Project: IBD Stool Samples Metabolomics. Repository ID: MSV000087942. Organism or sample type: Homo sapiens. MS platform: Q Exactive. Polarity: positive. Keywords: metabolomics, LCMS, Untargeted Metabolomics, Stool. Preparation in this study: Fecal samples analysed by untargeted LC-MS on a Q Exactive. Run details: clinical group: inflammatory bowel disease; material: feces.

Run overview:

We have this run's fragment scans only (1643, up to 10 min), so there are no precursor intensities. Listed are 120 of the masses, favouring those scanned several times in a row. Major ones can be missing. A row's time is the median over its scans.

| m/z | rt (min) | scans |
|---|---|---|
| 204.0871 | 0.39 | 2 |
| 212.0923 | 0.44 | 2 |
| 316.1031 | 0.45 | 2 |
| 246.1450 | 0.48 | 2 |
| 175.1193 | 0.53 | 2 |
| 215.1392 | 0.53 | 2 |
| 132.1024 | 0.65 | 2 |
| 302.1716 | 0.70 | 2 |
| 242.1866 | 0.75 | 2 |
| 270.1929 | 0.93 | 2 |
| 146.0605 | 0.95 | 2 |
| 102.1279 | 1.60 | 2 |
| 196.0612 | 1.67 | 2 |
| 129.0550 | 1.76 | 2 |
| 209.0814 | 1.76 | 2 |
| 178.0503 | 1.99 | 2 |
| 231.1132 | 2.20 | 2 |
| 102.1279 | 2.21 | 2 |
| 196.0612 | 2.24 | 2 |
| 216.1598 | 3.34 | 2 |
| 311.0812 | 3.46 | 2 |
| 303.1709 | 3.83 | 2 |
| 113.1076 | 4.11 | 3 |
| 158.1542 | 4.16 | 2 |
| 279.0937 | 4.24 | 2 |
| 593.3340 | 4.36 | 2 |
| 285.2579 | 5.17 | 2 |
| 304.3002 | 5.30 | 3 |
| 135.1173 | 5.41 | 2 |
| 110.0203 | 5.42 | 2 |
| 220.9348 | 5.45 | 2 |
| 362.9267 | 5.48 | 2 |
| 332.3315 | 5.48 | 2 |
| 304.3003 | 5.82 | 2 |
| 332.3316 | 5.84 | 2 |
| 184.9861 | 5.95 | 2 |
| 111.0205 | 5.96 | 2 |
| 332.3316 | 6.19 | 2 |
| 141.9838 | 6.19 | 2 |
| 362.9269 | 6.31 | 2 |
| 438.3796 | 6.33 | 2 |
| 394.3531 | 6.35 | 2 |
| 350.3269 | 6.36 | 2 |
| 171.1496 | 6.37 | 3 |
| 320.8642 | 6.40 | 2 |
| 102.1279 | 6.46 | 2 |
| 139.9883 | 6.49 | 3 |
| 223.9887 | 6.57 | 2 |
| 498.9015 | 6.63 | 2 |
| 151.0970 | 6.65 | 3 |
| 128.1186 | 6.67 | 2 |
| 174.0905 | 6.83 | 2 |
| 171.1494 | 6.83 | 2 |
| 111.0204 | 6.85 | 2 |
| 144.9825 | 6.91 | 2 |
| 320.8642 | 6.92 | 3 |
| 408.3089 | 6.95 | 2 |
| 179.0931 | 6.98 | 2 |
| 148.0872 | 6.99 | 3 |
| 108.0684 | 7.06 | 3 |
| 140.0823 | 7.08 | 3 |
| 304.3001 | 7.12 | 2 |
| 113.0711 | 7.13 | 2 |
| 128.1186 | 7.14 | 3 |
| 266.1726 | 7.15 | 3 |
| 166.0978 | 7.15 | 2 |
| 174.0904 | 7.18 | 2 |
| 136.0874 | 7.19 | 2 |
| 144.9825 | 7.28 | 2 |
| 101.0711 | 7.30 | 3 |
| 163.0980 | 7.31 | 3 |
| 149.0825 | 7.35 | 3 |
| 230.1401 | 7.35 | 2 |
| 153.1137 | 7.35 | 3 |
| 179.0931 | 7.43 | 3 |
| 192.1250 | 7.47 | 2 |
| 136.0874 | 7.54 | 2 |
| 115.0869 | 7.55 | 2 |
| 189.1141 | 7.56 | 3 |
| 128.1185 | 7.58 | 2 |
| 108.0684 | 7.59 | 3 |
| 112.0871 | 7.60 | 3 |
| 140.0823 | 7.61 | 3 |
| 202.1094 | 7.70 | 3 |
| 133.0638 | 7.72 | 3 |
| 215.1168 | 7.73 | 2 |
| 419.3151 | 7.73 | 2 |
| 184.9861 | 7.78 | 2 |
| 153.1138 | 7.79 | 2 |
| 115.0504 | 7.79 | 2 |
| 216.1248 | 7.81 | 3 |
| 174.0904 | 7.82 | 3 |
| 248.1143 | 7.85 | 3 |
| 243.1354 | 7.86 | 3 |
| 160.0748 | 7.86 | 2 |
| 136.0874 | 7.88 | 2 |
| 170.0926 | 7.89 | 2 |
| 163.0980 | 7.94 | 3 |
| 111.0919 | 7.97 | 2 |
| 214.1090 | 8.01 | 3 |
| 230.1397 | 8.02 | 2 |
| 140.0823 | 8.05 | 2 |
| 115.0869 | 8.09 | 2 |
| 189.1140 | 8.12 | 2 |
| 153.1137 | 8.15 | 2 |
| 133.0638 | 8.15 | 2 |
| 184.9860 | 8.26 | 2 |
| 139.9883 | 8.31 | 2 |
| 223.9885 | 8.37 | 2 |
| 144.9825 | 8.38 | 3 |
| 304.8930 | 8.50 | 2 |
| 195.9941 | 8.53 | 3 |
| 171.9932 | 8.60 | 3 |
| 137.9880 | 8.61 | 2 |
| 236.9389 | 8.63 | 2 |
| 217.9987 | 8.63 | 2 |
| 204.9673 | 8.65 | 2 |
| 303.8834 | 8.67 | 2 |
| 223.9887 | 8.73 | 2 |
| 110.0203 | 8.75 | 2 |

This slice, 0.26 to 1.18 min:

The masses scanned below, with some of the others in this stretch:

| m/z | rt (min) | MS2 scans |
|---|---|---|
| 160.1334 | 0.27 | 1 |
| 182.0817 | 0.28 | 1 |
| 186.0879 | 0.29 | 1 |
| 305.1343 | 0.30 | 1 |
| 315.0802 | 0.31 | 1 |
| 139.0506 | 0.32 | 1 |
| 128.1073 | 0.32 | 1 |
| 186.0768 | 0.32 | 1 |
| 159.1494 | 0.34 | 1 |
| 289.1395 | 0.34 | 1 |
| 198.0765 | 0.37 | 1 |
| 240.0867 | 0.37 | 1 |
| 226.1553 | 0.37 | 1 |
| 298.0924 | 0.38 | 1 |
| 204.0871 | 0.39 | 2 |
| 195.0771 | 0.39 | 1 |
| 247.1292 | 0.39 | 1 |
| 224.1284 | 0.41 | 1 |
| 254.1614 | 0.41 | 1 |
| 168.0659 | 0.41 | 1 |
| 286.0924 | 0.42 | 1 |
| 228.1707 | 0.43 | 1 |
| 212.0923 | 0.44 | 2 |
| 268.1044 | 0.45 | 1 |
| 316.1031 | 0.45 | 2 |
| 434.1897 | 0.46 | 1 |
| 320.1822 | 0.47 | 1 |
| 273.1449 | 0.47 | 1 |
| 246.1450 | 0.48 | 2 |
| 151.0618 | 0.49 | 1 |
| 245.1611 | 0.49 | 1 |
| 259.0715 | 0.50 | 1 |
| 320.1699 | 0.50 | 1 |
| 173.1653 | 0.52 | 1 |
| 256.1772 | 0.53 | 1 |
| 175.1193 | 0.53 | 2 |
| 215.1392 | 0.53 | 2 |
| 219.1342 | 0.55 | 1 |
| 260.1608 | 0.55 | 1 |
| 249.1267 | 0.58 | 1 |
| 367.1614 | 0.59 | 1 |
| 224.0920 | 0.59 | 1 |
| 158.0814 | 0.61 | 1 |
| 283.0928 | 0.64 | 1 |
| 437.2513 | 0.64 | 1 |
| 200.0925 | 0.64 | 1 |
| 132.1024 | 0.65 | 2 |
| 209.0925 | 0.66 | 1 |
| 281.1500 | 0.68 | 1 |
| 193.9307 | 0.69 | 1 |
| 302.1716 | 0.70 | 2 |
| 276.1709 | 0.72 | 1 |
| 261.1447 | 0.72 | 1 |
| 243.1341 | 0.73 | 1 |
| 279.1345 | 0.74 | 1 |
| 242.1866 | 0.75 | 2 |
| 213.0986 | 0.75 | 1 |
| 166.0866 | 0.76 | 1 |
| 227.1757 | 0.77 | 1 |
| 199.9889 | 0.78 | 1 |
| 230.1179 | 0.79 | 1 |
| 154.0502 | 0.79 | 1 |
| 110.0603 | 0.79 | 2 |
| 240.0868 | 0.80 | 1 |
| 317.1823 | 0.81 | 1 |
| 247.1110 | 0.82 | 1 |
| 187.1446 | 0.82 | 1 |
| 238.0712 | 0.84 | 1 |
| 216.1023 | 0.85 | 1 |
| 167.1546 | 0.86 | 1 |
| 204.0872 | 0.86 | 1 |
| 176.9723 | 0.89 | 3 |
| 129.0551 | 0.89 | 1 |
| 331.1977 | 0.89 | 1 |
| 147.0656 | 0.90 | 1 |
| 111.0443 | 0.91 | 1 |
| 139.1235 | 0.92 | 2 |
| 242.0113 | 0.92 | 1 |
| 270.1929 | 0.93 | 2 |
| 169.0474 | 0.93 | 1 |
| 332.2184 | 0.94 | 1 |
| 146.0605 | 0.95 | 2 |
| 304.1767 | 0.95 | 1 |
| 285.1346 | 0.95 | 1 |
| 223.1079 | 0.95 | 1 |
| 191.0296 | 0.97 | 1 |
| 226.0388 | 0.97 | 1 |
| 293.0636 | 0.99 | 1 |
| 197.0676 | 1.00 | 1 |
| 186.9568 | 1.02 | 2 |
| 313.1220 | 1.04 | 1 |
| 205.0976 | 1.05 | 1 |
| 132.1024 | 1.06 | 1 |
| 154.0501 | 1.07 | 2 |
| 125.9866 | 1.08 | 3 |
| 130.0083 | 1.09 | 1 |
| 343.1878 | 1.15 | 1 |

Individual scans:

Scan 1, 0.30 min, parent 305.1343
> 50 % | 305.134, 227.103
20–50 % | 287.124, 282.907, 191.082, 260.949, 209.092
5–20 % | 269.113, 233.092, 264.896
Likely Deoxyfructosazine, OCC(O)C(O)Cc1cnc(C(O)C(O)C(O)CO)cn1 or a close isomer (C12H20N2O7, [M+H]+).
Candidates for C12H20N2O7 [M+H]+, with the chance of each: Deoxyfructosazine, OCC(O)C(O)Cc1cnc(C(O)C(O)C(O)CO)cn1 (11%); OCC(O)C(O)Cc1cncc(C(O)C(O)C(O)CO)n1 (11%); other (78%)
Peaks: 305.134 = C12H21N2O7+ (precursor); 287.124 = C12H19N2O6+ (H2O lost); 269.113 = C12H17N2O5+ (2 H2O lost); 233.092 = C12H13N2O3+; 227.103 = C10H15N2O4+ (C2H6O3 lost); 209.092 = C10H13N2O3+; 191.082 = C10H11N2O2+

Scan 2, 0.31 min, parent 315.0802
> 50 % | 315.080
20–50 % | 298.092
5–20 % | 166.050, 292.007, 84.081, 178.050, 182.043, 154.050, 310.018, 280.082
Fragments with one fitting formula: 154.050 C7H8NO3+, 84.081 C5H10N+. Often a marker: 84.081 (lysine or pipecolate immonium); isomers are possible.

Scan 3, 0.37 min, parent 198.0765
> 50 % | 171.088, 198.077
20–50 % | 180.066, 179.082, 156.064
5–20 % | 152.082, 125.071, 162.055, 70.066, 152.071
The ion is C9H12NO4+. This scan alone may not settle the call. Some main peaks are unassigned, so the spectrum may be mixed.

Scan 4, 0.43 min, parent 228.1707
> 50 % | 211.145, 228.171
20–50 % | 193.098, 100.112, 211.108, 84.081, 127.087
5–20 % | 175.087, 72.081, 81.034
C11H22N3O2+; most likely C11H21N3O2 as [M+H]+. No structure assigned. This scan alone may not settle the call.
Peaks: 228.171 = C11H22N3O2+ (precursor); 211.145 = C11H19N2O2+ (NH3 lost); 127.087 = C6H11N2O+; 100.112 = C6H14N+; 84.081 = C5H10N+; 81.034 = C5H5O+; 72.081 = C4H10N+

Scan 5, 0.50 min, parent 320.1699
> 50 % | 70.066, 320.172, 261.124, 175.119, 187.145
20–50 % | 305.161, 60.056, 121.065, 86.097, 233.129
Fragments with one fitting formula: 121.065 C8H9O+, 86.097 C5H12N+, 70.066 C4H8N+. Often a marker: 86.097 (leucine or isoleucine immonium), 70.066 (proline immonium); isomers are possible.

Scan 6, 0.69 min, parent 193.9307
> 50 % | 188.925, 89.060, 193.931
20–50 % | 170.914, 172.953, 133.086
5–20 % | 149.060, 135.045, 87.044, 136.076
Reads as inorganic or metal-containing ion.

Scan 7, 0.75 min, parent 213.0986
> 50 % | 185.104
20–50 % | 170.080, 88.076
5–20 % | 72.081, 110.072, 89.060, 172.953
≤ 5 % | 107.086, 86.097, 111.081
[M+H]+ of C8H12N4O3; best candidate, uncertain: CN(C=O)c1c(N)n(C)c(=O)n(C)c1=O.
Candidates for C8H12N4O3 [M+H]+, with the chance of each: CN(C=O)c1c(N)n(C)c(=O)n(C)c1=O (60%); other (40%)
Peaks: 185.104 = C7H13N4O2+ (CO lost); 170.080 = C6H10N4O2+•; 110.072 = C5H8N3+; 89.060 = C4H9O2+; 88.076 = C4H10NO+; 86.097 = C5H12N+; 72.081 = C4H10N+

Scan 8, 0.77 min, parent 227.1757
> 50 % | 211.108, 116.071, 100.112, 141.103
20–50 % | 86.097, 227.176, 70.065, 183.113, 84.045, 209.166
C12H23N2O2+; most likely C12H22N2O2 as [M+H]+. No structure assigned.
Peaks: 227.176 = C12H23N2O2+ (precursor); 209.166 = C12H21N2O+ (H2O lost); 183.113 = C9H15N2O2+ (C3H8 lost); 141.103 = C7H13N2O+ (C5H10O lost); 116.071 = C5H10NO2+; 100.112 = C6H14N+; 86.097 = C5H12N+; 84.045 = C4H6NO+; 70.065 = C4H8N+

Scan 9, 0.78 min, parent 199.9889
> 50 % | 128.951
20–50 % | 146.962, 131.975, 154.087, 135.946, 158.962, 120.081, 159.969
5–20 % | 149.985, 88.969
Reads as inorganic or metal-containing ion.

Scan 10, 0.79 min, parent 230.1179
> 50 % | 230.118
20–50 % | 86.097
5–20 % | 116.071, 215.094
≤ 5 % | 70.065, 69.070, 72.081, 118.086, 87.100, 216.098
C14H16NO2+; most likely C14H15NO2 as [M+H]+. No structure assigned.

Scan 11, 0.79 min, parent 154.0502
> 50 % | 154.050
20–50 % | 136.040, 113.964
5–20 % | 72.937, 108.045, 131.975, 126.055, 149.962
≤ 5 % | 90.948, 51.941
C7H8NO3+; most likely C7H7NO3 as [M+H]+. No structure assigned.

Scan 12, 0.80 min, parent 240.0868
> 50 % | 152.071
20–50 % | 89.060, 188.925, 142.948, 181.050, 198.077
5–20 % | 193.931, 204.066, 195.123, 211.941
Likely CC(=O)NC(Cc1ccc(O)c(O)c1)C(=O)O or a close isomer (C11H13NO5, [M+H]+). Class: Carboxylic acids and derivatives.
Candidates for C11H13NO5 [M+H]+, with the chance of each: CC(=O)NC(Cc1ccc(O)c(O)c1)C(=O)O (44%); other (56%)
Peaks: 204.066 = C11H10NO3+ (2 H2O lost); 198.077 = C9H12NO4+ (C2H2O lost); 181.050 = C9H9O4+ (C2H5NO lost); 152.071 = C8H10NO2+ (C3H4O3 lost); 89.060 = C4H9O2+

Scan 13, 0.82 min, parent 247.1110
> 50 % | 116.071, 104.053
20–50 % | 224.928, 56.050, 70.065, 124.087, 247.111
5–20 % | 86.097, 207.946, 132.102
Likely Methionylproline, CSCCC(N)C(=O)N1CCCC1C(=O)O or a close isomer (C10H18N2O3S, [M+H]+). Class: Carboxylic acids and derivatives.
Peaks: 247.111 = C10H19N2O3S+ (precursor); 132.102 = C6H14NO2+; 116.071 = C5H10NO2+; 104.053 = C4H10NS+; 86.097 = C5H12N+; 70.065 = C4H8N+; 56.050 = C3H6N+

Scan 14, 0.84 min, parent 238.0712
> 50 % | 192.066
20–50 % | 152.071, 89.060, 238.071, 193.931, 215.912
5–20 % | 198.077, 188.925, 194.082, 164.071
C11H12NO5+; most likely C11H11NO5 as [M+H]+. No structure assigned.
Peaks: 238.071 = C11H12NO5+ (precursor); 194.082 = C10H12NO3+ (CO2 lost); 192.066 = C10H10NO3+ (CH2O2 lost); 164.071 = C9H10NO2+ (C2H2O3 lost); 152.071 = C8H10NO2+ (C3H2O3 lost)

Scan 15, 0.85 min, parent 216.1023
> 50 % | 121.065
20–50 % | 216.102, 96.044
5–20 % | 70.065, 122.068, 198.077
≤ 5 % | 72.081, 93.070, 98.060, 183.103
C13H14NO2+; most likely C13H13NO2 as [M+H]+. No structure assigned.
Candidates for C13H14NO2 [M]+, with the chance of each: Oc1ccc(CC[n+]2cccc(O)c2)cc1 (in silico) (19%); other (81%)
Peaks: 216.102 = C13H14NO2+ (precursor); 121.065 = C8H9O+ (C5H5NO lost); 98.060 = C5H8NO+; 96.044 = C5H6NO+; 93.070 = C7H9+; 70.065 = C4H8N+

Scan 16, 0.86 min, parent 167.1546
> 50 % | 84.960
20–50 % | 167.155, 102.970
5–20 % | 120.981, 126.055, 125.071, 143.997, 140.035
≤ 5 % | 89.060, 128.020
Ion formula probably C10H19N2+. This ion alone may not settle the call. Some main peaks are unassigned, so the spectrum may be mixed.

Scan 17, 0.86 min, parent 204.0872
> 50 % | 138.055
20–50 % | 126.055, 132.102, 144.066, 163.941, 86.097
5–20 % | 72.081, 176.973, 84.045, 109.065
[M+H-H2O]+ of C8H15NO6, probably N-acetylglucosamine, CC(=O)NC1C(O)OC(CO)C(O)C1O.
Candidates, with the chance of each: N-acetylglucosamine, CC(=O)NC1C(O)OC(CO)C(O)C1O as [M+H-H2O]+ (80%); N-Acetyl-D-Mannosamine, CC(=O)NC(C=O)C(O)C(O)C(O)CO as [M+H-H2O]+ (6%); CC(=O)NC1C2OCC(O2)C(O)C1O as [M+H]+ (5%); other (9%)
Peaks: 144.066 = C6H10NO3+ (C2H4O2 lost); 138.055 = C7H8NO2+; 132.102 = C6H14NO2+ (C2O3 lost); 126.055 = C6H8NO2+ (C2H6O3 lost); 109.065 = C7H9O+ (CH5NO4 lost); 86.097 = C5H12N+; 84.045 = C4H6NO+; 72.081 = C4H10N+

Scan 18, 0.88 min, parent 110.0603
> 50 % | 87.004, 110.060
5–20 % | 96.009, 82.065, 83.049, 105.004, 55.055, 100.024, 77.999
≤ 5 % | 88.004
Ion formula probably C6H8NO+. This scan alone may not settle the call. Some main peaks are unassigned, so the spectrum may be mixed.

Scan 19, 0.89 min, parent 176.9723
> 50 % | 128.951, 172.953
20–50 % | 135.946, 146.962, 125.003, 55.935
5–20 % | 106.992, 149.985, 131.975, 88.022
Reads as inorganic or metal-containing ion.

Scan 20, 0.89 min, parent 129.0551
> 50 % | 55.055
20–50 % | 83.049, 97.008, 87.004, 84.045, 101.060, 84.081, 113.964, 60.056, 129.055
Losses from the precursor: CO to 101.060, CH2O2 to 83.049, C2H2O3 to 55.055. Fragments with one fitting formula: 101.060 C5H9O2+, 84.045 C4H6NO+, 83.049 C5H7O+, 55.055 C4H7+. Often a marker: 84.045 (glutamate or glutamine fragment); isomers are possible.

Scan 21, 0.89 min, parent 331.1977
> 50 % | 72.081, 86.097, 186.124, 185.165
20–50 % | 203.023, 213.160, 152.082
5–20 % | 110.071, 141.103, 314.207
[M+H]+ of C14H26N4O5; a weak lead is Asn-Val-Val, CC(C)C(NC(=O)C(NC(=O)C(N)CC(N)=O)C(C)C)C(=O)O or something close to it.
Candidates for C14H26N4O5 [M+H]+, with the chance of each: Asn-Val-Val, CC(C)C(NC(=O)C(NC(=O)C(N)CC(N)=O)C(C)C)C(=O)O (37%); other (63%)
Peaks: 213.160 = C11H21N2O2+; 186.124 = C8H16N3O2+; 185.165 = C10H21N2O+; 152.082 = C7H10N3O+; 141.103 = C7H13N2O+; 110.071 = C5H8N3+; 86.097 = C5H12N+; 72.081 = C4H10N+

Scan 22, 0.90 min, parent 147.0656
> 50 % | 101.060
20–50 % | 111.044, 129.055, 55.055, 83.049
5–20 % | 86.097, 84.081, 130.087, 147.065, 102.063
Losses from the precursor: H2O to 129.055, 2 H2O to 111.044, CH2O2 to 101.060, CH2O2 + H2O to 83.049. Fragments with one fitting formula: 129.055 C6H9O3+, 101.060 C5H9O2+, 84.081 C5H10N+, 83.049 C5H7O+, 55.055 C4H7+.

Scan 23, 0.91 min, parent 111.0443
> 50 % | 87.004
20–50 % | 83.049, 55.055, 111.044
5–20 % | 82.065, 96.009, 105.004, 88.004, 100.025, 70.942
The ion is C6H7O2+. May be an in-source fragment.

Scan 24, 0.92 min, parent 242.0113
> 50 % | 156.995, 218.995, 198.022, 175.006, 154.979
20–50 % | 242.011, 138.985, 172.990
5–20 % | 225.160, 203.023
Reads as iron adduct ion (FeC8H12NO4+).

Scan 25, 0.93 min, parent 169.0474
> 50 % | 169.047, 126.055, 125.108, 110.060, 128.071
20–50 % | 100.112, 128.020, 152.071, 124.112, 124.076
Unknown.

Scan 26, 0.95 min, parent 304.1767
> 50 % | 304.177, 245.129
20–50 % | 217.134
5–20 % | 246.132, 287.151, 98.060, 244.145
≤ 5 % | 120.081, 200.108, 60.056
Likely N=C(N)NCCCC1NC(=O)C(Cc2ccccc2)NC1=O or a close isomer (C15H21N5O2, [M+H]+).
Peaks: 304.177 = C15H22N5O2+ (precursor); 287.151 = C15H19N4O2+ (NH3 lost); 245.129 = C14H17N2O2+ (CH5N3 lost); 244.145 = C14H18N3O+ (CH4N2O lost); 217.134 = C13H17N2O+ (C2H5N3O lost); 200.108 = C13H14NO+; 120.081 = C8H10N+; 98.060 = C5H8NO+

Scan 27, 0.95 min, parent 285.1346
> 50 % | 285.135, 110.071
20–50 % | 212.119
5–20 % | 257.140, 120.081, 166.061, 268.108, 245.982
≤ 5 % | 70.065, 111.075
The ion is C15H17N4O2+.
Candidates, with the chance of each: CYCLO(-HIS-PHE), O=C1NC(Cc2cnc[nH]2)C(=O)NC1Cc1ccccc1 as [M+H]+ (49%); Phe-his, NC(Cc1ccccc1)C(=O)NC(Cc1cnc[nH]1)C(=O)O as [M+H-H2O]+ (14%); other (37%)
Peaks: 285.135 = C15H17N4O2+ (precursor); 268.108 = C15H14N3O2+ (NH3 lost); 257.140 = C14H17N4O+ (CO lost); 212.119 = C13H14N3+ (C2H3NO2 lost); 166.061 = C7H8N3O2+; 120.081 = C8H10N+; 110.071 = C5H8N3+; 70.065 = C4H8N+

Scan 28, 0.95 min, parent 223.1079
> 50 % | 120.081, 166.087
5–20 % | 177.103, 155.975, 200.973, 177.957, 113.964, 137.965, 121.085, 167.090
Likely Glycyl-phenylalanine, NCC(=O)NC(Cc1ccccc1)C(=O)O or a close isomer (C11H14N2O3, [M+H]+).
Peaks: 177.103 = C10H13N2O+ (CH2O2 lost); 166.087 = C9H12NO2+ (C2H3NO lost); 120.081 = C8H10N+

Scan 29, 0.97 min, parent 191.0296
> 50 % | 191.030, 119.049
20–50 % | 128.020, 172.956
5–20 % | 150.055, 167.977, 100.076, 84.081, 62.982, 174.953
No confident match or formula.

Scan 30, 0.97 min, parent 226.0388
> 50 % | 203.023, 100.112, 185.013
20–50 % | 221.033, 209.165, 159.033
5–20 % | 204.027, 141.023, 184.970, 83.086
Reads as metal adduct ion.

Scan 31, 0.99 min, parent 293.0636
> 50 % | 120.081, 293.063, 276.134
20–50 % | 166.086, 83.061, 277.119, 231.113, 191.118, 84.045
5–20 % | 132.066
Fragments with one fitting formula: 132.066 C5H10NO3+, 84.045 C4H6NO+, 83.061 C4H7N2+. Often a marker: 84.045 (glutamate or glutamine fragment); isomers are possible.

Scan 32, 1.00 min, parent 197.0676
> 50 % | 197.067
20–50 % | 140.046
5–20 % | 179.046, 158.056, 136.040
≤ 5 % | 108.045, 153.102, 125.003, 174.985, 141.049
[M+H]+ of C7H8N4O3; best candidate, uncertain: 1,7-dimethyluric acid, Cn1c(=O)[nH]c2[nH]c(=O)n(C)c2c1=O.
Candidates for C7H8N4O3 [M+H]+, with the chance of each: 1,7-dimethyluric acid, Cn1c(=O)[nH]c2[nH]c(=O)n(C)c2c1=O (57%); 1,9-dimethyluric acid, Cn1c(=O)[nH]c2c([nH]c(=O)n2C)c1=O (4%); 1,3-dimethyluric acid, Cn1c(=O)c2[nH]c(=O)[nH]c2n(C)c1=O (4%); other (35%)
Peaks: 197.067 = C7H9N4O3+ (precursor); 158.056 = C5H8N3O3+ (C2HN lost); 140.046 = C5H6N3O2+ (C2H3NO lost); 108.045 = C6H6NO+ (CH3N3O2 lost)

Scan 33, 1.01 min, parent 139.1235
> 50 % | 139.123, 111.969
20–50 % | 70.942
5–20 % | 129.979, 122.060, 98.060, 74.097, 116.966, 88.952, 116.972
The ion is C8H15N2+. This scan alone may not settle the call. Some main peaks are unassigned, so the spectrum may be mixed.

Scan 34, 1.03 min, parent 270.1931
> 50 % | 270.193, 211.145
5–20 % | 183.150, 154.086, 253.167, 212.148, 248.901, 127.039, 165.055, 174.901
C12H24N5O2+; most likely C12H23N5O2 as [M+H]+. No structure assigned. This scan alone may not settle the call.
Candidates for C12H23N5O2 [M+H]+, with the chance of each: cyclo(L-Leu-Arg), CC(C)CC1NC(=O)C(CCCNC(=N)N)NC1=O (21%); CCC(C)C1NC(=O)C(CCCNC(=N)N)NC1=O (in silico) (3%); other (76%)
Peaks: 270.193 = C12H24N5O2+ (precursor); 253.167 = C12H21N4O2+ (NH3 lost); 211.145 = C11H19N2O2+ (CH5N3 lost); 183.150 = C10H19N2O+ (C2H5N3O lost); 154.086 = C8H12NO2+

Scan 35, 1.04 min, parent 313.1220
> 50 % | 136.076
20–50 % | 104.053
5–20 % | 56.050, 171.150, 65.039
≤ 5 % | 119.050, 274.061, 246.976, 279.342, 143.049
[M+H]+ of C14H20N2O4S; a weak lead is Methionyl-tyrosine, CSCCC(N)C(=O)NC(Cc1ccc(O)cc1)C(=O)O or something close to it. Class: Carboxylic acids and derivatives. This scan alone may not settle the call.
Peaks: 143.049 = C10H7O+; 136.076 = C8H10NO+; 119.050 = C8H7O+; 104.053 = C4H10NS+; 65.039 = C5H5+; 56.050 = C3H6N+

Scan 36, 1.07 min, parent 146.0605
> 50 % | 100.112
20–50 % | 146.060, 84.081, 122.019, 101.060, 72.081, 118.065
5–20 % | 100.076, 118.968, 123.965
Ion formula probably C9H8NO+. This scan alone may not settle the call. Some main peaks are unassigned, so the spectrum may be mixed.

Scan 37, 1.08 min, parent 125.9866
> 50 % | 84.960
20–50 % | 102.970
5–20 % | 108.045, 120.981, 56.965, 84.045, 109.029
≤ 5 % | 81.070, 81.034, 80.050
Reads as calcium adduct ion (CaC3H4NO2+).

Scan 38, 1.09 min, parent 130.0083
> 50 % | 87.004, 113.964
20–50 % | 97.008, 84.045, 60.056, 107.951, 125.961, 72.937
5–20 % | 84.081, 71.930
No confident match or formula.

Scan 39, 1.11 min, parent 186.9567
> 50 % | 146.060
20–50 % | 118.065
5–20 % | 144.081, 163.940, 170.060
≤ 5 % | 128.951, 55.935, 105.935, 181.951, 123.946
Reads as iron adduct ion (FeC4H5NO4+). This scan alone may not settle the call.

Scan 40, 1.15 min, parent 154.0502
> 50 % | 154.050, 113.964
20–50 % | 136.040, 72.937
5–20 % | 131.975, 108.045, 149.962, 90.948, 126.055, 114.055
C7H8NO3+; most likely C7H7NO3 as [M+H]+. No structure assigned.

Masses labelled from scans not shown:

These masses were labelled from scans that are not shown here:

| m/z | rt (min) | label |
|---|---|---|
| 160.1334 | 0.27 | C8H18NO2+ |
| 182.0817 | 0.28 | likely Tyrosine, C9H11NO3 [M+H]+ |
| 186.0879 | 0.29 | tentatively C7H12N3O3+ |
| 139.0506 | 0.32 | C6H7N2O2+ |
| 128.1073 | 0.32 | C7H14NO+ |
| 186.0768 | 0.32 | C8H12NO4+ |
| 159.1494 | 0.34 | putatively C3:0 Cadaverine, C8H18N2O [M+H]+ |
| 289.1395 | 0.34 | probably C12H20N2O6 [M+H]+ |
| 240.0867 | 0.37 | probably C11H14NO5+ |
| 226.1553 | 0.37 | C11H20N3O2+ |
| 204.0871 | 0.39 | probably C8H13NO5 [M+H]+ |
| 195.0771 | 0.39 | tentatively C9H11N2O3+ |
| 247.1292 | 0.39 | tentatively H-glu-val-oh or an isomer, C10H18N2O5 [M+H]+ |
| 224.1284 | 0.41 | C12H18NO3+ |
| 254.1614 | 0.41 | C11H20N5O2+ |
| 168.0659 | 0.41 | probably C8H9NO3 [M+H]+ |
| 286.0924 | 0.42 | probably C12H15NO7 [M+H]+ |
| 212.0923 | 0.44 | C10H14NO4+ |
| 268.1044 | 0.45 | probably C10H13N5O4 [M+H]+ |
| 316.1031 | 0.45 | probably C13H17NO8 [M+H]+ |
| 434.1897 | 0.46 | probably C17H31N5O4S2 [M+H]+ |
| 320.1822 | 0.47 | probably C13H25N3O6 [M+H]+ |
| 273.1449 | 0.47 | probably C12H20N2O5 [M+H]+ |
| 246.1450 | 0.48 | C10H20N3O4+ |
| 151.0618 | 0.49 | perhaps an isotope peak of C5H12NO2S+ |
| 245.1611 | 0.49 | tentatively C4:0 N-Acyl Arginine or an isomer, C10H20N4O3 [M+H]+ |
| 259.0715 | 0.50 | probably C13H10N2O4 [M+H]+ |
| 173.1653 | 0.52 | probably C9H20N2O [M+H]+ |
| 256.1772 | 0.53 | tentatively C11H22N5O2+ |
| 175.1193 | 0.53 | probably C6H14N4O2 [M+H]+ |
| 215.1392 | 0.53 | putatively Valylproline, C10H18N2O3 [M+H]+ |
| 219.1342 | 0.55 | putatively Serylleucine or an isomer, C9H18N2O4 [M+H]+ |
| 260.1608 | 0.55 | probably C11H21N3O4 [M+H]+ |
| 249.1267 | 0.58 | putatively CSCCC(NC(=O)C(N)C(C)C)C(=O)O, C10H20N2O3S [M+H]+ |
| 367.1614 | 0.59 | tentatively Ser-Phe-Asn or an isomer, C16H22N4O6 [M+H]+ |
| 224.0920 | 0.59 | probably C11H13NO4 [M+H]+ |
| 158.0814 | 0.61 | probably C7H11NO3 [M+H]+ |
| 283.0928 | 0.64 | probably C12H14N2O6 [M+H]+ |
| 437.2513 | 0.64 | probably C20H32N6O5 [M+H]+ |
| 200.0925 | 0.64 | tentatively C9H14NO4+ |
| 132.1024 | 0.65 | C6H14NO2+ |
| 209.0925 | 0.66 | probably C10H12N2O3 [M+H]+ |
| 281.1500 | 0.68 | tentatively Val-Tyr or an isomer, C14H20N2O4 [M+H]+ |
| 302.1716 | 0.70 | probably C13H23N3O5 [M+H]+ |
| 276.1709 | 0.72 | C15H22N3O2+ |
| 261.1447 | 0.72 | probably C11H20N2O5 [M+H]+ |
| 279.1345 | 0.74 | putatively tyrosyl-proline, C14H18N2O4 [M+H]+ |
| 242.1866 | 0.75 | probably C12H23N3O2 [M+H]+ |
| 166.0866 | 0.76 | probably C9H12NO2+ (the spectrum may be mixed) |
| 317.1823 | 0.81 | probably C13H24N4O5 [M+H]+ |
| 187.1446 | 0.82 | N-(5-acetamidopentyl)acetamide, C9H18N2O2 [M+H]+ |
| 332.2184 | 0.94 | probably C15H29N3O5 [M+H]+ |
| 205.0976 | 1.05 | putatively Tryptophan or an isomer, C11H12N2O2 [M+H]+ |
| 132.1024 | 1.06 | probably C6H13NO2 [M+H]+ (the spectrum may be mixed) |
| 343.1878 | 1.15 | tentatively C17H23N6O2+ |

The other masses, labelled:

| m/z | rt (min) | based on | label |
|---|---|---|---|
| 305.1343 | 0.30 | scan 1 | likely Deoxyfructosazine or an isomer, C12H20N2O7 [M+H]+ |
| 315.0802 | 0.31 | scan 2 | not assigned |
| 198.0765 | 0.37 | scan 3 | probably C9H12NO4+ (the spectrum may be mixed) |
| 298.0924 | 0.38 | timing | probably [M+H-H2O]+ of the molecule that gives 316.1031 (C13H17NO8) |
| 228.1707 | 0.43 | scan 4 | probably C11H21N3O2 [M+H]+ |
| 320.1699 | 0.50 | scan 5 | not assigned |
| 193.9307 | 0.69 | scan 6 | probably an inorganic or metal-containing ion |
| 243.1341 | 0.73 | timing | probably [M+H-H2O]+ of the molecule that gives 261.1447 (C11H20N2O5) |
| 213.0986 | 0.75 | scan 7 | tentatively CN(C=O)c1c(N)n(C)c(=O)n(C)c1=O, C8H12N4O3 [M+H]+ |
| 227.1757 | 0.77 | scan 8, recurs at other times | probably C12H22N2O2 [M+H]+ (perhaps background, or a peak's tail) |
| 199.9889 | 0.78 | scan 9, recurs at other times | probably an inorganic or metal-containing ion (perhaps background, or a peak's tail) |
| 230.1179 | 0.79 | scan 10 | probably C14H15NO2 [M+H]+ |
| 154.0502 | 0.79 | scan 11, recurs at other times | probably C7H7NO3 [M+H]+ (perhaps background, or a peak's tail) |
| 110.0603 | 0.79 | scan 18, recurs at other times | tentatively C6H8NO+ (the spectrum may be mixed) (perhaps background, or a peak's tail) |
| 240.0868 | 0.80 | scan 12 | likely CC(=O)NC(Cc1ccc(O)c(O)c1)C(=O)O or an isomer, C11H13NO5 [M+H]+ |
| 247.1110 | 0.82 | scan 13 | likely Methionylproline or an isomer, C10H18N2O3S [M+H]+ |
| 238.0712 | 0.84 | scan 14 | probably C11H11NO5 [M+H]+ |
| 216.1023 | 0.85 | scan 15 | probably C13H13NO2 [M+H]+ |
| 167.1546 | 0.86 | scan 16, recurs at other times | tentatively C10H19N2+ (the spectrum may be mixed) (perhaps background, or a peak's tail) |
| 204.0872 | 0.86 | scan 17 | likely N-acetylglucosamine, C8H15NO6 [M+H-H2O]+ |
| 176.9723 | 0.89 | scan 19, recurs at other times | probably an inorganic or metal-containing ion (perhaps background, or a peak's tail) |
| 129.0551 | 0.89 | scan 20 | not assigned |
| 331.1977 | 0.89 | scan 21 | tentatively Asn-Val-Val or an isomer, C14H26N4O5 [M+H]+ |
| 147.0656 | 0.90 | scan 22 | not assigned |
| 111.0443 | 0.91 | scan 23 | probably C6H7O2+ |
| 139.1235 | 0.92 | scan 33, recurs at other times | probably C8H15N2+ (the spectrum may be mixed) (perhaps background, or a peak's tail) |
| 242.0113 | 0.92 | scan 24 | probably an iron adduct ion |
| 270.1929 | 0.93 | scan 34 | probably C12H23N5O2 [M+H]+ |
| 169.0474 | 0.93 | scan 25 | not assigned |
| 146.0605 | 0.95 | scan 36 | tentatively C9H8NO+ (the spectrum may be mixed) |
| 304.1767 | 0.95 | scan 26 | likely N=C(N)NCCCC1NC(=O)C(Cc2ccccc2)NC1=O or an isomer, C15H21N5O2 [M+H]+ |
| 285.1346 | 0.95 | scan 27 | C15H17N4O2+ |
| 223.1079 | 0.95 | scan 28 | likely Glycyl-phenylalanine or an isomer, C11H14N2O3 [M+H]+ |
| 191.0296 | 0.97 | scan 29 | not assigned |
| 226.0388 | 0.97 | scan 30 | probably a metal adduct ion |
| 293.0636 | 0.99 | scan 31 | not assigned |
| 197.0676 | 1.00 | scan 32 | tentatively 1,7-dimethyluric acid, C7H8N4O3 [M+H]+ |
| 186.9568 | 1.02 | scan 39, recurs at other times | probably an iron adduct ion (perhaps background, or a peak's tail) |
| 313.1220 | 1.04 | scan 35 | tentatively Methionyl-tyrosine or an isomer, C14H20N2O4S [M+H]+ |
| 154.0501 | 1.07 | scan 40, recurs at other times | probably C7H7NO3 [M+H]+ (perhaps background, or a peak's tail) |
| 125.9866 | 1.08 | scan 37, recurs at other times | probably a calcium adduct ion (perhaps background, or a peak's tail) |
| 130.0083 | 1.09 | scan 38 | not assigned |

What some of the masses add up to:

- At 0.45 min, 2 masses probably come from one molecule, C13H17NO8: 316.1031 [M+H]+ and 298.0924 [M+H-H2O]+.
- At 0.72 min, 2 masses probably come from one molecule, C11H20N2O5: 261.1447 [M+H]+ and 243.1341 [M+H-H2O]+.